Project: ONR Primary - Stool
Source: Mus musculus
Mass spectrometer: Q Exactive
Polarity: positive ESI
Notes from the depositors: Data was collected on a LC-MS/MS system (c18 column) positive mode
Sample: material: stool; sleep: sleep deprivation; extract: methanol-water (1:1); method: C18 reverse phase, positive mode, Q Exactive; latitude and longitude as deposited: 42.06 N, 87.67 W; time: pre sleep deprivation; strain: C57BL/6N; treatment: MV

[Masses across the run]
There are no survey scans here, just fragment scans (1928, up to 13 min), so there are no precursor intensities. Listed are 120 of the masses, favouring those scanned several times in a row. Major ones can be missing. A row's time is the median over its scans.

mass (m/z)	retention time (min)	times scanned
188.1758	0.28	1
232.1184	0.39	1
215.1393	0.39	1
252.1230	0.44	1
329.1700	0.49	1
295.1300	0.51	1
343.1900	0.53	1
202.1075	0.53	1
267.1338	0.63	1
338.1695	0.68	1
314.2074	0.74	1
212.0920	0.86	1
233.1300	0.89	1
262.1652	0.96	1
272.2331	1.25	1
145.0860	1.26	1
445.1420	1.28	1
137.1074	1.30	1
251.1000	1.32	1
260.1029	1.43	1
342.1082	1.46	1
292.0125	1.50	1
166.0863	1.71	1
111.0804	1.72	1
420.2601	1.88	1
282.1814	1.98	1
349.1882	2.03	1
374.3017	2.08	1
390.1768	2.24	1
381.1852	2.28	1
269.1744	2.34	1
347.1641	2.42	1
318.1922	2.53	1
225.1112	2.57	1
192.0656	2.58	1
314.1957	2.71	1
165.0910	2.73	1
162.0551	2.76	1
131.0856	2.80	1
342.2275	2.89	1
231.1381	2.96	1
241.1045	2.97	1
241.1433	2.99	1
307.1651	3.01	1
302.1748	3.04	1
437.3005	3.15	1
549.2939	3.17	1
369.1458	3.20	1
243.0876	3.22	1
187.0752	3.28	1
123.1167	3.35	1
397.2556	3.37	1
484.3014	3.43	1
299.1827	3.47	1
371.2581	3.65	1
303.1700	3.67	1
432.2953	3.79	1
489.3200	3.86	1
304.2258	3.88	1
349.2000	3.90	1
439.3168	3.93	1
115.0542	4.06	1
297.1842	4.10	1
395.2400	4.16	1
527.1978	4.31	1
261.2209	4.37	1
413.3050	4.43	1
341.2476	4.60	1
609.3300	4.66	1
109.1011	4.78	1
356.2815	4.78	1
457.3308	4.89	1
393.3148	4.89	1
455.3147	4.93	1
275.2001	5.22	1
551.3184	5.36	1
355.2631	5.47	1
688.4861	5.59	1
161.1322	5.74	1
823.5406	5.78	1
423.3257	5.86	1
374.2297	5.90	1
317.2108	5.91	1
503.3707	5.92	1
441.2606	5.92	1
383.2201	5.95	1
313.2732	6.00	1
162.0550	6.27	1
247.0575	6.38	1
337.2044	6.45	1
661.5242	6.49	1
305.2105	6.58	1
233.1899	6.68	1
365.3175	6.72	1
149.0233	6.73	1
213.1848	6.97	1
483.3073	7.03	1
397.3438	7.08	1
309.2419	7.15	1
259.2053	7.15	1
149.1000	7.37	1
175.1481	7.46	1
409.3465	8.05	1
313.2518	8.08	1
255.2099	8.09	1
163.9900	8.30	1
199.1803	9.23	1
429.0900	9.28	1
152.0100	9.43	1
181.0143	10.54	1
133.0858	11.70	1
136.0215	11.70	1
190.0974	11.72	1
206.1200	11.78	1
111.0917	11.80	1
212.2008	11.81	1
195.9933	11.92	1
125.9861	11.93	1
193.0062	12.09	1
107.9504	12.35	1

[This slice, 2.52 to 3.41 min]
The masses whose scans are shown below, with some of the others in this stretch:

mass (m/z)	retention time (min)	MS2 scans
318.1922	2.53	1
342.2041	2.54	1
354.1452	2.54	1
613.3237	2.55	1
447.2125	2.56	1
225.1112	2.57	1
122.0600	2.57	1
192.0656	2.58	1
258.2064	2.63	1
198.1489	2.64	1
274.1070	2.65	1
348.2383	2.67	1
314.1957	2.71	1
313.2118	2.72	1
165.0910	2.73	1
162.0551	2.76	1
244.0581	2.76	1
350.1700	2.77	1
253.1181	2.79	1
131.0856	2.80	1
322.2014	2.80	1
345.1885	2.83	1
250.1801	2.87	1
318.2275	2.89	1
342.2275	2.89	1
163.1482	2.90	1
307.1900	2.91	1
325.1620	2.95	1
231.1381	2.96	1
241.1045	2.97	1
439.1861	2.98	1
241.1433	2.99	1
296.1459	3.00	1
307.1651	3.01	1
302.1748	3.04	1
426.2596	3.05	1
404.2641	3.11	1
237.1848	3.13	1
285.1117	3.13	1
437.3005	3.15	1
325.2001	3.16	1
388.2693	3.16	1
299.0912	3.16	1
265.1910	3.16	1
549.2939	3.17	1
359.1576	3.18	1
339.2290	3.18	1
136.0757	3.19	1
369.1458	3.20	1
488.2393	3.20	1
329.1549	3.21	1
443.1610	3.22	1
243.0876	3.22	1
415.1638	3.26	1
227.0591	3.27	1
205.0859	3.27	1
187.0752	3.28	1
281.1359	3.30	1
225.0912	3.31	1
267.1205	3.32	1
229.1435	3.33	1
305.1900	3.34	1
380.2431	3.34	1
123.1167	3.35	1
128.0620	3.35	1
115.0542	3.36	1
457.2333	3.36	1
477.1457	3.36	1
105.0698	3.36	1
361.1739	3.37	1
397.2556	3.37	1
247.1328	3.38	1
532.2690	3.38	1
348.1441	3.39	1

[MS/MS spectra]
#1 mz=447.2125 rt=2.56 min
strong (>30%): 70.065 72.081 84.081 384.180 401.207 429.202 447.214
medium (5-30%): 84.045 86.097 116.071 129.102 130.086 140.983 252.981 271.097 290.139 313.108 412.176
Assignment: Level 4: C23H30N2O7 | [M+H]+.
Assigned peaks:
m/z 447.214 precursor
m/z 429.202 C23H29N2O6+ loss of H2O
m/z 412.176 C23H26NO6+ loss of H2O + NH3
m/z 401.207 C22H29N2O5+ loss of CH2O2
m/z 384.180 C22H26NO5+ loss of CH5NO2
m/z 313.108 C18H17O5+
m/z 290.139 C16H20NO4+
m/z 271.097 C16H15O4+
m/z 130.086 C6H12NO2+
m/z 129.102 C6H13N2O+
m/z 116.071 C5H10NO2+
m/z 86.097 C5H12N+
m/z 84.081 C5H10N+
m/z 84.045 C4H6NO+
m/z 72.081 C4H10N+
m/z 70.065 C4H8N+

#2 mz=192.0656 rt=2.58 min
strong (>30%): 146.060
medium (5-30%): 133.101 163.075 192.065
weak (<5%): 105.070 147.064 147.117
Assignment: Likely formula C10H9NO3 ([M+H]+, ion C10H10NO3+).
Chance of each structure for C10H9NO3 [M+H]+:
0.37 5-hydroxyindole-3-acetic acid, O=C(O)Cc1c[nH]c2ccc(O)cc12
0.12 (2-oxo-2,3-dihydro-1H-indol-3-yl)acetic acid, O=C(O)CC1C(O)=Nc2ccccc21
0.51 other
Assigned peaks:
m/z 192.065 precursor
m/z 146.060 C9H8NO+ loss of CH2O2
m/z 105.070 C8H9+ loss of C2HNO3

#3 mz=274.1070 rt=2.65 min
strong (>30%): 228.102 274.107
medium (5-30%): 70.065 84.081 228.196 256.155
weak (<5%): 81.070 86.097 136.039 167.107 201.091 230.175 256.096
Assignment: Ion formula C15H16NO4+; adduct and structure open.
Chance of each structure for C15H15NO4 [M+H]+:
0.08 2-[(1,4-dioxonaphthalen-2-yl)amino]-3-methylbutanoic acid, CC(C)C(NC1=CC(=O)c2ccccc2C1=O)C(=O)O
0.04 Cc1cc(O)cc(=O)n1C(Cc1ccccc1)C(=O)O
0.88 other
Assigned peaks:
m/z 274.107 precursor
m/z 256.096 C15H14NO3+ loss of H2O
m/z 228.102 C14H14NO2+ loss of CH2O2
m/z 201.091 C13H13O2+ loss of C2H3NO2
m/z 136.039 C7H6NO2+
m/z 84.081 C5H10N+
m/z 81.070 C6H9+
m/z 70.065 C4H8N+

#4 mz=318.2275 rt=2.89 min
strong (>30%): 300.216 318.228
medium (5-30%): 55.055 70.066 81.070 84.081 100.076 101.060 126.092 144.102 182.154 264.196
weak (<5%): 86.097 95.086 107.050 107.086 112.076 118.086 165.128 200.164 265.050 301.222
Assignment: Likely formula C16H31NO5 ([M+H]+, ion C16H32NO5+).
Assigned peaks:
m/z 318.228 precursor
m/z 300.216 C16H30NO4+ loss of H2O
m/z 264.196 C16H26NO2+ loss of 3 H2O
m/z 200.164 C11H22NO2+
m/z 182.154 C11H20NO+
m/z 165.128 C11H17O+
m/z 144.102 C7H14NO2+
m/z 126.092 C7H12NO+
m/z 118.086 C5H12NO2+
m/z 112.076 C6H10NO+
m/z 107.086 C8H11+
m/z 107.050 C7H7O+
m/z 101.060 C5H9O2+
m/z 100.076 C5H10NO+
m/z 95.086 C7H11+
m/z 86.097 C5H12N+
m/z 84.081 C5H10N+
m/z 81.070 C6H9+
m/z 70.066 C4H8N+
m/z 55.055 C4H7+

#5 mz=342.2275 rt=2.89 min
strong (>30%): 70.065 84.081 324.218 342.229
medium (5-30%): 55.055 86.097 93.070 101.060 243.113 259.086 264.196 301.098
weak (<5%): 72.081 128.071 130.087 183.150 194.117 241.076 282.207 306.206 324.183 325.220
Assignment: Ion formula C18H32NO5+; adduct and structure open.
Assigned peaks:
m/z 342.229 precursor
m/z 324.218 C18H30NO4+ loss of H2O
m/z 306.206 C18H28NO3+ loss of 2 H2O
m/z 282.207 C16H28NO3+ loss of C2H4O2
m/z 264.196 C16H26NO2+ loss of C2H6O3
m/z 194.117 C11H16NO2+
m/z 130.087 C6H12NO2+
m/z 128.071 C6H10NO2+
m/z 101.060 C5H9O2+
m/z 93.070 C7H9+
m/z 86.097 C5H12N+
m/z 84.081 C5H10N+
m/z 72.081 C4H10N+
m/z 70.065 C4H8N+
m/z 55.055 C4H7+

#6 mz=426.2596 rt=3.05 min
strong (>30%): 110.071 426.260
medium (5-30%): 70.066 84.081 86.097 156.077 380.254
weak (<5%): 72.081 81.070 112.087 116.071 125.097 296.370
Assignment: C21H36N3O6+ fits the precursor's mass; [M+H]+ of C21H35N3O6. Structure not assigned.
Assigned peaks:
m/z 426.260 precursor
m/z 380.254 C20H34N3O4+ loss of CH2O2
m/z 156.077 C6H10N3O2+
m/z 125.097 C8H13O+
m/z 116.071 C5H10NO2+
m/z 112.087 C5H10N3+
m/z 110.071 C5H8N3+
m/z 86.097 C5H12N+
m/z 84.081 C5H10N+
m/z 81.070 C6H9+
m/z 72.081 C4H10N+
m/z 70.066 C4H8N+

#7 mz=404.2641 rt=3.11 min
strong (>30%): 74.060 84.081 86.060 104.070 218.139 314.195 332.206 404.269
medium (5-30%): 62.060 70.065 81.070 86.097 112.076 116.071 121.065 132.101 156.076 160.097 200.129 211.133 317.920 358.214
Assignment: Candidate ion formulas, none certain: C20H38NO7+ 0.55. Under C20H38NO7+: assigned ions: 332.206 C16H30NO6+, 218.139 C10H20NO4+, 211.133 C12H19O3+, 200.129 C10H18NO3+, 160.097 C7H14NO3+, 121.065 C8H9O+, 81.070 C6H9+.

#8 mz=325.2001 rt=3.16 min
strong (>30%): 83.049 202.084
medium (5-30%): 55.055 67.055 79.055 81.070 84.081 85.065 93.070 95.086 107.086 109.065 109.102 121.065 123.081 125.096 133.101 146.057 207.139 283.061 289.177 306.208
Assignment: Low-mass fragments fit 133.101 C10H13+, 125.096 C8H13O+, 123.081 C8H11O+, 121.065 C8H9O+, 109.102 C8H13+, 109.065 C7H9O+, 107.086 C8H11+, 95.086 C7H11+, 93.070 C7H9+, 85.065 C5H9O+, 84.081 C5H10N+, 83.049 C5H7O+, 81.070 C6H9+, 79.055 C6H7+, 67.055 C5H7+, 55.055 C4H7+. Possible markers: 84.081 (lysine or pipecolate immonium).

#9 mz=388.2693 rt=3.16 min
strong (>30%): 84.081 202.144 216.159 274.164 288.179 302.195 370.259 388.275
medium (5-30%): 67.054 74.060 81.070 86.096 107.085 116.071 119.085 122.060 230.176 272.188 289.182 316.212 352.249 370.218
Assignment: Ion formula probably C20H38NO6+.
Chance of each structure:
0.10 TXB2, CCCCCC(O)C=CC1OC(O)CC(O)C1CC=CCCCC(=O)O as [M+NH4]+
0.05 CC1NC(CC(CC=O)C(O)CCCCCCC(O)CC(=O)O)CCC1O as [M+H]+
0.85 other
Assigned peaks:
m/z 370.259 C20H36NO5+ loss of H2O
m/z 352.249 C20H34NO4+ loss of 2 H2O
m/z 316.212 C16H30NO5+ loss of C4H8O
m/z 302.195 C15H28NO5+ loss of C5H10O
m/z 288.179 C14H26NO5+
m/z 274.164 C13H24NO5+
m/z 230.176 C12H24NO3+
m/z 216.159 C11H22NO3+
m/z 202.144 C10H20NO3+
m/z 122.060 C7H8NO+
m/z 119.085 C9H11+
m/z 116.071 C5H10NO2+
m/z 107.085 C8H11+
m/z 86.096 C5H12N+
m/z 84.081 C5H10N+
m/z 81.070 C6H9+
m/z 74.060 C3H8NO+
m/z 67.054 C5H7+

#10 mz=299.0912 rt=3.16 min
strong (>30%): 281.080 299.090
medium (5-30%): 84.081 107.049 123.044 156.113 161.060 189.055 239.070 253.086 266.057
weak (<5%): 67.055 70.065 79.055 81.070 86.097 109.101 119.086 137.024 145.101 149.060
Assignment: Mass differences fit H2O to 281.080, CH2O2 to 253.086, C2H4O2 to 239.070. Low-mass fragments fit 156.113 C7H14N3O+, 123.044 C7H7O2+, 107.049 C7H7O+, 84.081 C5H10N+, 81.070 C6H9+, 70.065 C4H8N+.

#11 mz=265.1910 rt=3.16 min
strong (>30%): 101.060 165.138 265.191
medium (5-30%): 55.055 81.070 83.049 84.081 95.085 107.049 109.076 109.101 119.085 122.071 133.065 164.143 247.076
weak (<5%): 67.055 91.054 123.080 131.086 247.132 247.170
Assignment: Ion formula C15H25N2O2+; adduct and structure open. A better scan would help confirm this.
Chance of each structure:
0.19 Ketobemidone, CCC(=O)C1(c2cccc(O)c2)CCN(C)CC1 as [M+NH4]+
0.10 Methoxetamine, CCNC1(c2cccc(OC)c2)CCCCC1=O as [M+NH4]+
0.04 Sophoranol, O=C1CCCC2C3CCCN4CCCC(O)(CN12)C34 as [M+H]+
0.04 O=C1CCCC2(O)C3CCCN4CCCC(CN12)C34 as [M+H]+
0.04 6.beta.-Hydroxylupanine, O=C1CCCC2C3CC(C4CCCCN4C3)C(O)N12 as [M+H]+
0.59 other
Assigned peaks:
m/z 265.191 precursor
m/z 165.138 C10H17N2+
m/z 164.143 C11H18N+
m/z 133.065 C9H9O+
m/z 131.086 C10H11+
m/z 123.080 C8H11O+
m/z 119.085 C9H11+
m/z 109.101 C8H13+
m/z 109.076 C6H9N2+
m/z 107.049 C7H7O+
m/z 101.060 C5H9O2+
m/z 95.085 C7H11+
m/z 91.054 C7H7+
m/z 84.081 C5H10N+
m/z 83.049 C5H7O+
m/z 81.070 C6H9+
m/z 67.055 C5H7+
m/z 55.055 C4H7+

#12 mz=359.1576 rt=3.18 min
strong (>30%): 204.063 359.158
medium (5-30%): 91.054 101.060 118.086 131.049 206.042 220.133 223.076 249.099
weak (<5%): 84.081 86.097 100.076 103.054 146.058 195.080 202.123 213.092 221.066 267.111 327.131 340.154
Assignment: Ion formula probably C17H24N2NaO5+. A better scan would help confirm this.
Assigned peaks:
m/z 359.158 precursor
m/z 327.131 C16H20N2NaO4+ loss of CH4O
m/z 267.111 C14H16N2NaO2+ loss of C3H8O3
m/z 223.076 C15H11O2+
m/z 220.133 C13H18NO2+
m/z 213.092 C14H13O2+
m/z 206.042 C8H9NNaO4+
m/z 204.063 C9H11NNaO3+
m/z 202.123 C13H16NO+
m/z 195.080 C14H11O+
m/z 146.058 C7H9NNaO+
m/z 131.049 C9H7O+
m/z 118.086 C5H12NO2+
m/z 103.054 C8H7+
m/z 101.060 C5H9O2+
m/z 100.076 C5H10NO+
m/z 91.054 C7H7+
m/z 86.097 C5H12N+
m/z 84.081 C5H10N+

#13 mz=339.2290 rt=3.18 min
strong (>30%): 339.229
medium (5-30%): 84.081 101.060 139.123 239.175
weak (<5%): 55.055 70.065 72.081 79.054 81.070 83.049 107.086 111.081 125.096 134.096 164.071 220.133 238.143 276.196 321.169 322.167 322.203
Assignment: Ion formula probably C18H31N2O4+. A better scan would help confirm this.
Assigned peaks:
m/z 339.229 precursor
m/z 322.203 C18H28NO4+ loss of NH3
m/z 276.196 C17H26NO2+ loss of CH5NO2
m/z 239.175 C13H23N2O2+
m/z 238.143 C13H20NO3+
m/z 220.133 C13H18NO2+
m/z 164.071 C9H10NO2+
m/z 139.123 C8H15N2+
m/z 134.096 C9H12N+
m/z 125.096 C8H13O+
m/z 111.081 C7H11O+
m/z 107.086 C8H11+
m/z 101.060 C5H9O2+
m/z 84.081 C5H10N+
m/z 83.049 C5H7O+
m/z 81.070 C6H9+
m/z 79.054 C6H7+
m/z 72.081 C4H10N+
m/z 70.065 C4H8N+
m/z 55.055 C4H7+

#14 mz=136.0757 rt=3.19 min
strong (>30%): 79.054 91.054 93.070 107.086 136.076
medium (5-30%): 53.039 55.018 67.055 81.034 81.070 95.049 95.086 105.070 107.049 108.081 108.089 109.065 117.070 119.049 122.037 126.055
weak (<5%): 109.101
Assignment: Ion formula C8H10NO+; adduct and structure open.
Assigned peaks:
m/z 136.076 precursor
m/z 119.049 C8H7O+ loss of NH3
m/z 109.065 C7H9O+ loss of HCN
m/z 108.081 C7H10N+ loss of CO
m/z 107.049 C7H7O+ loss of CH3N
m/z 95.049 C6H7O+ loss of C2H3N
m/z 93.070 C7H9+ loss of HNCO
m/z 91.054 C7H7+ loss of CH3NO
m/z 81.070 C6H9+ loss of C2HNO
m/z 81.034 C5H5O+ loss of C3H5N
m/z 79.054 C6H7+ loss of C2H3NO
m/z 67.055 C5H7+ loss of C3H3NO
m/z 55.018 C3H3O+ loss of C5H7N
m/z 53.039 C4H5+ loss of C4H5NO

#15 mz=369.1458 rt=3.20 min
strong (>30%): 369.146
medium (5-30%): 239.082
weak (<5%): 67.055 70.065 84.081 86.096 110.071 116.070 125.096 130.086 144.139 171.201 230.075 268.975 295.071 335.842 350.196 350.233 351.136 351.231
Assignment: Mass differences fit H2O to 351.136. Low-mass fragments fit 144.139 C8H18NO+, 130.086 C6H12NO2+, 125.096 C8H13O+, 116.070 C5H10NO2+, 110.071 C5H8N3+, 86.096 C5H12N+, 84.081 C5H10N+, 70.065 C4H8N+, 67.055 C5H7+. Possible markers: 84.081 (lysine or pipecolate immonium), 70.065 (proline immonium).

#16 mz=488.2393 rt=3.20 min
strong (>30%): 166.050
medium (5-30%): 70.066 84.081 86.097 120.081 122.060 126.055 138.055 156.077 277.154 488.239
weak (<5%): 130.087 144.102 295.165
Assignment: Low-mass fragments fit 138.055 C7H8NO2+, 122.060 C7H8NO+, 120.081 C8H10N+, 86.097 C5H12N+, 84.081 C5H10N+, 70.066 C4H8N+. Possible markers: 84.081 (lysine or pipecolate immonium). Candidate ion formulas, none certain: C25H34N3O7+ 0.21.

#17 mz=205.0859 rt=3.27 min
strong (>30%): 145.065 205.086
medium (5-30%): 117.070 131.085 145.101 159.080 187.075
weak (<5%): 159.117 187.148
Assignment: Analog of 7,8-dihydroxy-3,5,7-trimethyl-8H-isochromen-6-one (CC1=CC2=C(C)C(=O)C(C)(O)C(O)C2=CO1); mass difference -18.0106, -H2O. That gives C12H13O3+. The link is tentative.
Assigned peaks:
m/z 205.086 precursor
m/z 187.075 C12H11O2+ loss of H2O
m/z 159.080 C11H11O+ loss of CH2O2
m/z 145.065 C10H9O+ loss of C2H4O2
m/z 131.085 C10H11+ loss of C2H2O3
m/z 117.070 C9H9+ loss of C3H4O3

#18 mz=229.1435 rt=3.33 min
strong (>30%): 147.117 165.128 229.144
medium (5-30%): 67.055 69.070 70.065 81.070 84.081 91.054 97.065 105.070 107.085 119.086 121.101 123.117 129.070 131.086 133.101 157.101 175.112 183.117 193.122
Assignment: Mass differences fit 3 H2O to 175.112, CH2O2 + H2O to 165.128. Low-mass fragments fit 165.128 C11H17O+, 123.117 C9H15+, 121.101 C9H13+, 107.085 C8H11+, 97.065 C6H9O+, 84.081 C5H10N+, 81.070 C6H9+, 70.065 C4H8N+, 69.070 C5H9+, 67.055 C5H7+. Possible markers: 70.065 (proline immonium).

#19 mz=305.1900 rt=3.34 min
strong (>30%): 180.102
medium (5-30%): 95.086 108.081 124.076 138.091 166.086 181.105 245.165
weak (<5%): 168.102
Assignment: Low-mass fragments fit 95.086 C7H11+.

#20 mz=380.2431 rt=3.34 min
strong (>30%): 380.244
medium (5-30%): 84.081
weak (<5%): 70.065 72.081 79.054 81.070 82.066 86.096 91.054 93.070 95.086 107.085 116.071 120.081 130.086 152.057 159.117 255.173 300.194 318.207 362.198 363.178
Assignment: Ion formula probably C21H34NO5+.
Assigned peaks:
m/z 380.244 precursor
m/z 318.207 C19H28NO3+ loss of C2H6O2
m/z 159.117 C12H15+
m/z 130.086 C6H12NO2+
m/z 120.081 C8H10N+
m/z 116.071 C5H10NO2+
m/z 107.085 C8H11+
m/z 95.086 C7H11+
m/z 93.070 C7H9+
m/z 91.054 C7H7+
m/z 86.096 C5H12N+
m/z 84.081 C5H10N+
m/z 82.066 C5H8N+
m/z 81.070 C6H9+
m/z 79.054 C6H7+
m/z 72.081 C4H10N+
m/z 70.065 C4H8N+

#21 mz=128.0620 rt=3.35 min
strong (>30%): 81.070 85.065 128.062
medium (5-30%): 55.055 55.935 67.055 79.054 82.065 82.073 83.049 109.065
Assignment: Low-mass fragments fit 67.055 C5H7+.

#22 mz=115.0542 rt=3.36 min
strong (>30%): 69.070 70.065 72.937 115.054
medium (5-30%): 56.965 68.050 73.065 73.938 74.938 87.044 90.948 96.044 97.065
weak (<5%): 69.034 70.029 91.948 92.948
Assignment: No confident match or formula.

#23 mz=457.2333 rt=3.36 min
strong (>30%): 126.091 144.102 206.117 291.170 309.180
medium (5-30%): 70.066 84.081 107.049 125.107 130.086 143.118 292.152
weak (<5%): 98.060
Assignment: Ion formula probably C25H33N2O6+.
Chance of each structure for C25H32N2O6 [M+H]+:
0.12 O=C(O)CCCN(CCCNC(=O)CCc1ccc(O)cc1)C(=O)CCc1ccc(O)cc1 (in silico)
0.88 other
Assigned peaks:
m/z 309.180 C16H25N2O4+
m/z 291.170 C16H23N2O3+
m/z 206.117 C12H16NO2+
m/z 144.102 C7H14NO2+
m/z 143.118 C7H15N2O+
m/z 130.086 C6H12NO2+
m/z 126.091 C7H12NO+
m/z 125.107 C7H13N2+
m/z 107.049 C7H7O+
m/z 98.060 C5H8NO+
m/z 84.081 C5H10N+
m/z 70.066 C4H8N+

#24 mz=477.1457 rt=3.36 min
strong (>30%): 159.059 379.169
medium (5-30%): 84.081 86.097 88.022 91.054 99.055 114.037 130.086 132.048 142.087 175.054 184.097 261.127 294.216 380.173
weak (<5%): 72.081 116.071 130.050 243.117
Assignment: Likely formula C19H29N2O8PS ([M+H]+, ion C19H30N2O8PS+). Likely class: Carboxylic acids and derivatives.
Chance of each structure for C19H29N2O8PS [M+H]+:
0.22 CC(C)(COP(=O)(O)O)C(O)C(=O)NCCC(=O)NCCSC(=O)Cc1ccccc1 (in silico)
0.78 other
Assigned peaks:
m/z 379.169 C19H27N2O4S+ loss of H3PO4
m/z 184.097 C9H14NO3+
m/z 159.059 C6H11N2OS+
m/z 142.087 C7H12NO2+
m/z 132.048 C5H10NOS+
m/z 130.086 C6H12NO2+
m/z 130.050 C5H8NO3+
m/z 116.071 C5H10NO2+
m/z 114.037 C5H8NS+
m/z 99.055 C4H7N2O+
m/z 91.054 C7H7+
m/z 88.022 C3H6NS+
m/z 86.097 C5H12N+
m/z 84.081 C5H10N+
m/z 72.081 C4H10N+

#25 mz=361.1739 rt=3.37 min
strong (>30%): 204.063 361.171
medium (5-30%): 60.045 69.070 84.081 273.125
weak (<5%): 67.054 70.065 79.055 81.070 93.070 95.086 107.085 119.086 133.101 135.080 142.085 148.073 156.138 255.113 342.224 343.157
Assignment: Low-mass fragments fit 156.138 C9H18NO+, 135.080 C9H11O+, 133.101 C10H13+, 119.086 C9H11+, 107.085 C8H11+, 95.086 C7H11+, 93.070 C7H9+, 84.081 C5H10N+, 81.070 C6H9+, 79.055 C6H7+, 70.065 C4H8N+, 69.070 C5H9+, 67.054 C5H7+, 60.045 C2H6NO+. Possible markers: 84.081 (lysine or pipecolate immonium).

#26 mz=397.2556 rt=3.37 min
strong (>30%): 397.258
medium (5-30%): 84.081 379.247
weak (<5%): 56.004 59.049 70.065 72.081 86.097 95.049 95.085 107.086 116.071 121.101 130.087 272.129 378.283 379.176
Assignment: Low-mass fragments fit 130.087 C6H12NO2+, 121.101 C9H13+, 116.071 C5H10NO2+, 107.086 C8H11+, 95.085 C7H11+, 95.049 C6H7O+, 86.097 C5H12N+, 84.081 C5H10N+, 72.081 C4H10N+, 70.065 C4H8N+, 59.049 C3H7O+. Possible markers: 86.097 (leucine or isoleucine immonium), 84.081 (lysine or pipecolate immonium), 70.065 (proline immonium).

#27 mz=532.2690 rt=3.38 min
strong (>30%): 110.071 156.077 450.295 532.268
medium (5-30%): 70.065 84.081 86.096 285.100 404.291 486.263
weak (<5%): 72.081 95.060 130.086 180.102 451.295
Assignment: Low-mass fragments fit 156.077 C6H10N3O2+, 110.071 C5H8N3+, 86.096 C5H12N+, 84.081 C5H10N+, 70.065 C4H8N+. Possible markers: 110.071 (histidine immonium). Candidate ion formulas, none certain: C24H42N3O8S+ 0.35.

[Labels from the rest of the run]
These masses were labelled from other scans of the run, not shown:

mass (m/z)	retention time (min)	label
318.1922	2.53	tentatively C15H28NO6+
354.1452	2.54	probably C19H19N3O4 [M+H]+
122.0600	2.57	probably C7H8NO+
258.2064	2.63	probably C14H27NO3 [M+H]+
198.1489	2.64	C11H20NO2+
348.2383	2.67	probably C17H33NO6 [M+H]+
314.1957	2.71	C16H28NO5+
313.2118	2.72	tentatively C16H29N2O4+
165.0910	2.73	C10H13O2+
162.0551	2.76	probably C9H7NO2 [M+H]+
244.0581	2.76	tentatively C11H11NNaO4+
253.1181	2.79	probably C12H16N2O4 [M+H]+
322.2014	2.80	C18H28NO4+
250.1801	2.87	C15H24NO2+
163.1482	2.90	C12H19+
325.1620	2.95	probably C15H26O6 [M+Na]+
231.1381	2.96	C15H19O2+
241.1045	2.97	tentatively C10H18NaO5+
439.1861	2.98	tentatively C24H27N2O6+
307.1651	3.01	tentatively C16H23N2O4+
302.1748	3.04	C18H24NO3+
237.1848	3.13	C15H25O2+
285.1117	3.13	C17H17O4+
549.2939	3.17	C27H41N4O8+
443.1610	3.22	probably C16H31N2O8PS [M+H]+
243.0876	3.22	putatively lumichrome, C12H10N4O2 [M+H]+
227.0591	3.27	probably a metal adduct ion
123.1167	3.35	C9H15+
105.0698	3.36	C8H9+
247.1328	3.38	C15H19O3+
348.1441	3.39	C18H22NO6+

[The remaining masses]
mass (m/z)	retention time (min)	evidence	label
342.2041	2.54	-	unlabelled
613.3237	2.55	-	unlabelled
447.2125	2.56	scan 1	probably C23H30N2O7 [M+H]+
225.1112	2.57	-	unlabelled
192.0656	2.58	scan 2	probably C10H9NO3 [M+H]+
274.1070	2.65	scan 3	C15H16NO4+
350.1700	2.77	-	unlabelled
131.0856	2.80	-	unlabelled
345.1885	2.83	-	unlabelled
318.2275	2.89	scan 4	probably C16H31NO5 [M+H]+
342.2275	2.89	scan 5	C18H32NO5+
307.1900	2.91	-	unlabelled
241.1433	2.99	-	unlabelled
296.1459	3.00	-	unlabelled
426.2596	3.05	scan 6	probably C21H35N3O6 [M+H]+
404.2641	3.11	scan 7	unlabelled
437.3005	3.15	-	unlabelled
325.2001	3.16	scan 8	unlabelled
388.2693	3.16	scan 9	tentatively C20H38NO6+
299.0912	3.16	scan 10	unlabelled
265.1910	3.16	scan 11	probably C15H25N2O2+
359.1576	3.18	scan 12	tentatively C17H24N2NaO5+
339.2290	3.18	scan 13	tentatively C18H31N2O4+
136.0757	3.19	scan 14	C8H10NO+
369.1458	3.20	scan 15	unlabelled
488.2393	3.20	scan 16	unlabelled
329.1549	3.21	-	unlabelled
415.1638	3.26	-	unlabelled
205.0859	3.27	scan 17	C12H13O3+
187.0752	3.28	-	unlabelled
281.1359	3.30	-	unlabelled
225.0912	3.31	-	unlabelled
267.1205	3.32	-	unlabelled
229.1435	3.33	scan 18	unlabelled
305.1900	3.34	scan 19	unlabelled
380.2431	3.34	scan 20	tentatively C21H34NO5+
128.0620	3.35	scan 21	unlabelled
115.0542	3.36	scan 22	unlabelled
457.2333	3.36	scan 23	tentatively C25H33N2O6+
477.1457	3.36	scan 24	probably C19H29N2O8PS [M+H]+
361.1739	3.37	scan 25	unlabelled
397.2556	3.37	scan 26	unlabelled
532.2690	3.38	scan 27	unlabelled